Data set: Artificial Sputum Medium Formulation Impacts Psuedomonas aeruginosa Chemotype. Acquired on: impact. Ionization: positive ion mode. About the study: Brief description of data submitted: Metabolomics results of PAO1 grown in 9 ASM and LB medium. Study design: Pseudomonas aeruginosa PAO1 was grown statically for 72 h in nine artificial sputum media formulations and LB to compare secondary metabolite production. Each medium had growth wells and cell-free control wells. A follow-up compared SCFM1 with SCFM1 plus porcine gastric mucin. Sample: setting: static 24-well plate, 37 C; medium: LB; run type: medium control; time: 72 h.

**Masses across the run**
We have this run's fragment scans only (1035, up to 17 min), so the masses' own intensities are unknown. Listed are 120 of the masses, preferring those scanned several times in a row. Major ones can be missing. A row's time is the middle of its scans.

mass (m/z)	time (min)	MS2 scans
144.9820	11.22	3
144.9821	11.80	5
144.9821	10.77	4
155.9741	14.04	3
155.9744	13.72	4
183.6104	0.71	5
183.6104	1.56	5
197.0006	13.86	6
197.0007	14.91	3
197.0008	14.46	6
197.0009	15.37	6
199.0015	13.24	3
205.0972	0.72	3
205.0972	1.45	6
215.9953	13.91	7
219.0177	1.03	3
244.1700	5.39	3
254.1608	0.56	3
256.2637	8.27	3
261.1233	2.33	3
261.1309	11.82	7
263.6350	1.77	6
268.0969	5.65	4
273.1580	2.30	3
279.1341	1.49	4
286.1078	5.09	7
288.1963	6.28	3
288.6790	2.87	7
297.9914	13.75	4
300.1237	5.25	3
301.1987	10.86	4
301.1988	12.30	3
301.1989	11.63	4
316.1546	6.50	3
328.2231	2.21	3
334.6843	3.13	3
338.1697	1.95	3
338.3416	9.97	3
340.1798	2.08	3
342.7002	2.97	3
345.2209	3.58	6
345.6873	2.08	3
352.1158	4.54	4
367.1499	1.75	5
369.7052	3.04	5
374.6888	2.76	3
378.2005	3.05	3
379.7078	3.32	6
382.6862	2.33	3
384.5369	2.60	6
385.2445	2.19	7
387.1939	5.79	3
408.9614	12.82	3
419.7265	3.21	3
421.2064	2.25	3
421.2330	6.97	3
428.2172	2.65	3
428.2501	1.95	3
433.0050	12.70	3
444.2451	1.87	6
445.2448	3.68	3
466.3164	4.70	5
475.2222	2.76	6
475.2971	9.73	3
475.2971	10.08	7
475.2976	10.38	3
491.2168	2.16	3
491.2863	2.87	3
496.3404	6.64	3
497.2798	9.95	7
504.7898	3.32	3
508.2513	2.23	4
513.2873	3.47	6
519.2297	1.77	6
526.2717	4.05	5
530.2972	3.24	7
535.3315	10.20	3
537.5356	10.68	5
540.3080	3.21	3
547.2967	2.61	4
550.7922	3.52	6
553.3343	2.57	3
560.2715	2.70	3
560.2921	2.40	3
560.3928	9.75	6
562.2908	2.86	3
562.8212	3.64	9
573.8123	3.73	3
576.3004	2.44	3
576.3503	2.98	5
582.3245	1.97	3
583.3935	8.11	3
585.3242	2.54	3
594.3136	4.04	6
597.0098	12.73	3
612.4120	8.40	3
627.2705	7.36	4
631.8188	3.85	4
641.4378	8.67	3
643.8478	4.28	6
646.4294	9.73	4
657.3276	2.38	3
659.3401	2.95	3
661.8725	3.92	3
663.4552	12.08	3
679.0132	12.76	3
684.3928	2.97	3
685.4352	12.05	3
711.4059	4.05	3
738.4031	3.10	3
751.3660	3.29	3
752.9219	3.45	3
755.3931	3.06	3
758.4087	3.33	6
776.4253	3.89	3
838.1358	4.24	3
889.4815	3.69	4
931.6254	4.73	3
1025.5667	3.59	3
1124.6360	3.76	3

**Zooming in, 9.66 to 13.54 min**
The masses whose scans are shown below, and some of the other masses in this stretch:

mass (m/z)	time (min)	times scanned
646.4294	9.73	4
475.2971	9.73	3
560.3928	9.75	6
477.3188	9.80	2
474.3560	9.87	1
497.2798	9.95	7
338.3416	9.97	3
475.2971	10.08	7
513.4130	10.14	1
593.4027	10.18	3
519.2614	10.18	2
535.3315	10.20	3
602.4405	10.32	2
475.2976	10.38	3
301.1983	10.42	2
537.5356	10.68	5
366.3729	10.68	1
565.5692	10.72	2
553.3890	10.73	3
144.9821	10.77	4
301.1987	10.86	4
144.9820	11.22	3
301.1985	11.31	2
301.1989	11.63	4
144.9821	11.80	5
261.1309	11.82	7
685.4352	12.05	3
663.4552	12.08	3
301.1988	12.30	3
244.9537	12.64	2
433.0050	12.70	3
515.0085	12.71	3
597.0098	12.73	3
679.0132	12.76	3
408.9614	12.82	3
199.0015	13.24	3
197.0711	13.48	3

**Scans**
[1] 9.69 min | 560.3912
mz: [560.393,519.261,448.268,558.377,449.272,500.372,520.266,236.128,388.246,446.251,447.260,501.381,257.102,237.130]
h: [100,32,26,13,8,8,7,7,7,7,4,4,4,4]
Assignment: Best ion formula, uncertain: C33H54NO6+. This scan alone may not settle the call.

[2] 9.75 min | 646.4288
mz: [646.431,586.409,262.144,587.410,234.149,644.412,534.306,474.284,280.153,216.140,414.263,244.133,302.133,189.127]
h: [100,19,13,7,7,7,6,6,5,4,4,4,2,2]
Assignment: Ion C35H61NNaO8+, likely [M+Na]+ of C35H61NO8; structure open. This scan alone may not settle the call.
Annotated peaks:
- m/z 189.127 C13H17O+
- m/z 234.149 C14H20NO2+
- m/z 244.133 C15H18NO2+
- m/z 262.144 C15H20NO3+
- m/z 414.263 C23H37NNaO4+
- m/z 474.284 C25H41NNaO6+
- m/z 646.431 C35H61NNaO8+ (precursor)

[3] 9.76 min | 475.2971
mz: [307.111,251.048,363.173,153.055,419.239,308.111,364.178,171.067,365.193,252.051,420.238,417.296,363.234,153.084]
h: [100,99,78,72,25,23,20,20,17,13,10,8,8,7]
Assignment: Best ion formula, uncertain: C28H44O4P+. This scan alone may not settle the call.

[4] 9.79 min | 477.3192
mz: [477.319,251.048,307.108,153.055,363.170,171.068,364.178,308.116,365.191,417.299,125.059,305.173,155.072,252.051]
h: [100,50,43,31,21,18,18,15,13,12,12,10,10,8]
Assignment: Best ion formula, uncertain: C26H46NaO6+. This scan alone may not settle the call.

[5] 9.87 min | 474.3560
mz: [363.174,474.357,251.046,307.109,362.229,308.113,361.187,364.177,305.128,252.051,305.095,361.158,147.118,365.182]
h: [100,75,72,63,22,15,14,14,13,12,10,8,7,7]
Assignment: Best ion formula, uncertain: C29H48NO4+. This scan alone may not settle the call. Some main peaks are unassigned, so the spectrum may be mixed.

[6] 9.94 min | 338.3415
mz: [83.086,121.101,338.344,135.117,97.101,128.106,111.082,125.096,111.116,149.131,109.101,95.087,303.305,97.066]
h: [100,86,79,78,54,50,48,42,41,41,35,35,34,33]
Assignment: Precursor loses H2O + NH3 to 303.305. Ranked ion formulas (unconfirmed): C22H44NO+, score 0.76. The first would be C22H43NO as [M+H]+. Under C22H44NO+: assigned ions: 303.305 C22H39+, 149.131 C11H17+, 135.117 C10H15+, 128.106 C7H14NO+, 125.096 C8H13O+, 121.101 C9H13+, 111.116 C8H15+, 109.101 C8H13+, 97.101 C7H13+, 83.086 C6H11+.

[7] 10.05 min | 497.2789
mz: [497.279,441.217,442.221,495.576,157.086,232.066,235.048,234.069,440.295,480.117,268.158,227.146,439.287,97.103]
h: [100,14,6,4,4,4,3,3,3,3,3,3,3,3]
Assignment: Tentatively Cc1c(C)c(S(=O)(=O)NC(N)=NCCCC(N)C(=O)OC(C)(C)C)c(C)c2c1OC(C)(C)CC2 (C24H40N4O5S, [M+H]+). This scan alone may not settle the call.
Annotated peaks:
- m/z 157.086 C8H13O3+
- m/z 227.146 C13H23OS+
- m/z 232.066 C12H12N2OS+•
- m/z 234.069 C11H12N3OS+
- m/z 235.048 C6H11N4O4S+
- m/z 268.158 C11H26NO4S+
- m/z 439.287 C23H41N3O3S+•
- m/z 441.217 C20H33N4O5S+ (C4H8 lost)
- m/z 497.279 C24H41N4O5S+ (precursor)
Structure candidates for C24H40N4O5S [M+H]+, most likely first:
- Cc1c(C)c(S(=O)(=O)NC(N)=NCCCC(N)C(=O)OC(C)(C)C)c(C)c2c1OC(C)(C)CC2 0.51
- Cc1c(C)c(S(=O)(=O)NC(N)=NCCCCNC(=O)OC(C)(C)C)c(C)c2c1OC(C)(C)CC2 0.04
- other 0.45

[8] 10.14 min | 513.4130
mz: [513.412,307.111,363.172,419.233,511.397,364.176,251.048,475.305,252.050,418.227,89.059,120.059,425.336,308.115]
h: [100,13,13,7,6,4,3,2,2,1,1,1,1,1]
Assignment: Low-mass fragments fit 89.059 C4H9O2+.

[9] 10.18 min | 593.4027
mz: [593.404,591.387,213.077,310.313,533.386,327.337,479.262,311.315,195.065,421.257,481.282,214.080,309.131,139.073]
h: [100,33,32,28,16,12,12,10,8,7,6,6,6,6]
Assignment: Best ion formula, uncertain: C32H58NaO8+.

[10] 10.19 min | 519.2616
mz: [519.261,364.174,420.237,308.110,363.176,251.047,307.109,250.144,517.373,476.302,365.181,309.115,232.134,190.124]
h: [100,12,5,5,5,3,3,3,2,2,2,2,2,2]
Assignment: Unassigned.

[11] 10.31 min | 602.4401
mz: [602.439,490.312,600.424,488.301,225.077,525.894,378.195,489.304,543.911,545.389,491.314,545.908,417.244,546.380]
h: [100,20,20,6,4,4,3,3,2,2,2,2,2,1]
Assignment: Best ion formula, uncertain: C34H61NNaO6+. This scan alone may not settle the call.

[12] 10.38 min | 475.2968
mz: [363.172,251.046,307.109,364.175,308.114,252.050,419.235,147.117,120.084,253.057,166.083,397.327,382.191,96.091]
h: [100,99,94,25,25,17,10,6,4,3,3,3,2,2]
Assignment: Ion C28H44O4P+, likely [M+H]+ of C28H43O4P; structure open. Class: Organic phosphoric acids and derivatives.
Annotated peaks:
- m/z 147.117 C11H15+
- m/z 251.046 C12H12O4P+
- m/z 307.109 C16H20O4P+
- m/z 363.172 C20H28O4P+
- m/z 419.235 C24H36O4P+ (C4H8 lost)

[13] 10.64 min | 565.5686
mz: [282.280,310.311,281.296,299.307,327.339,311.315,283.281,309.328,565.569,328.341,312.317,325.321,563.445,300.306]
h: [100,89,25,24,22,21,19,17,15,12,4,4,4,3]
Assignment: Likely N-[2-(hexadecanoylamino)ethyl]octadecanamide, CCCCCCCCCCCCCCCCCC(=O)NCCNC(=O)CCCCCCCCCCCCCCC or a close isomer (C36H72N2O2, [M+H]+).
Annotated peaks:
- m/z 281.296 C18H37N2+
- m/z 282.280 C18H36NO+
- m/z 299.307 C18H39N2O+
- m/z 310.311 C20H40NO+
- m/z 327.339 C20H43N2O+
- m/z 565.569 C36H73N2O2+ (precursor)

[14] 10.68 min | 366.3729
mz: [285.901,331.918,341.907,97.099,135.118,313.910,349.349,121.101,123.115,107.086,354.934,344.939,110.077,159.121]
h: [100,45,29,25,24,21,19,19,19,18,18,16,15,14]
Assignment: Best ion formula, uncertain: C24H48NO+. Some main peaks are unassigned, so the spectrum may be mixed.

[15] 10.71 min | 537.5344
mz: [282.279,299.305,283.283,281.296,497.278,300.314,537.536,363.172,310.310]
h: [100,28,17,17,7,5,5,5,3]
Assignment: [M+H]+ of C34H68N2O2; a weak lead is N-[2-(hexadecanoylamino)ethyl]hexadecanamide, CCCCCCCCCCCCCCCC(=O)NCCNC(=O)CCCCCCCCCCCCCCC or something close to it.
Annotated peaks:
- m/z 281.296 C18H37N2+
- m/z 282.279 C18H36NO+
- m/z 299.305 C18H39N2O+
- m/z 537.536 C34H69N2O2+ (precursor)

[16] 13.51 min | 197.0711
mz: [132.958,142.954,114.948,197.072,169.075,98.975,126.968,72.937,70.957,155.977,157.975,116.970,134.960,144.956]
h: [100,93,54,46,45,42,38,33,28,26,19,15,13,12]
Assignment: Likely inorganic or metal-containing ion.

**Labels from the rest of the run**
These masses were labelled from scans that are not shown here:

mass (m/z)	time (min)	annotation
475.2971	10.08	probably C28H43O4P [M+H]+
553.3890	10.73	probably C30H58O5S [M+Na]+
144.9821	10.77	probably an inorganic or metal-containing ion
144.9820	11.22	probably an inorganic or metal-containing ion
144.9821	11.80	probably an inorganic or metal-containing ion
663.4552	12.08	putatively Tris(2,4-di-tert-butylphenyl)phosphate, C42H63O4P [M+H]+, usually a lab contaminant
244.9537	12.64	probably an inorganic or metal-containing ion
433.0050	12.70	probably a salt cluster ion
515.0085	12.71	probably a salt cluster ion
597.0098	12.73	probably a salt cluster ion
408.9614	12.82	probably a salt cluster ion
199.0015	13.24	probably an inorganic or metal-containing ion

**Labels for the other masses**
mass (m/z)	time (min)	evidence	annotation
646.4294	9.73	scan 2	probably C35H61NO8 [M+Na]+
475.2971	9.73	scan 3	tentatively C28H44O4P+
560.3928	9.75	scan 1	tentatively C33H54NO6+
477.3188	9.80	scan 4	tentatively C26H46NaO6+
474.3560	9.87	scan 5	tentatively C29H48NO4+ (the spectrum may be mixed)
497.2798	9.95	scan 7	tentatively Cc1c(C)c(S(=O)(=O)NC(N)=NCCCC(N)C(=O)OC(C)(C)C)c(C)c2c1OC(C)(C)CC2, C24H40N4O5S [M+H]+
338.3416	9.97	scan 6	not assigned
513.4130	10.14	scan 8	not assigned
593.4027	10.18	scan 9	tentatively C32H58NaO8+
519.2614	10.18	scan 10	not assigned
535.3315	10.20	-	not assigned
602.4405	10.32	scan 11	tentatively C34H61NNaO6+
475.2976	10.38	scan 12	probably C28H43O4P [M+H]+
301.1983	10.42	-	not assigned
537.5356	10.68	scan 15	tentatively N-[2-(hexadecanoylamino)ethyl]hexadecanamide or an isomer, C34H68N2O2 [M+H]+, usually a lab contaminant
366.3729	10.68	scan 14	tentatively C24H48NO+ (the spectrum may be mixed)
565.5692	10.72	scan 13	likely N-[2-(hexadecanoylamino)ethyl]octadecanamide or an isomer, C36H72N2O2 [M+H]+, usually a lab contaminant
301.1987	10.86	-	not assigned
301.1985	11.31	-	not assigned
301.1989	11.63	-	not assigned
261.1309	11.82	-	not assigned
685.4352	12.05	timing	probably [M+Na]+ of the molecule that gives 663.4552 (putatively Tris(2,4-di-tert-butylphenyl)phosphate), usually a lab contaminant
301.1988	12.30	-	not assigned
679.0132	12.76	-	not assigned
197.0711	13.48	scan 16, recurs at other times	probably an inorganic or metal-containing ion (perhaps background, or a peak's tail)

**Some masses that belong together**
- At 12.08 min, 2 masses probably come from one molecule, putatively Tris(2,4-di-tert-butylphenyl)phosphate (C42H63O4P), usually a lab contaminant: 663.4552 [M+H]+ and 685.4352 [M+Na]+.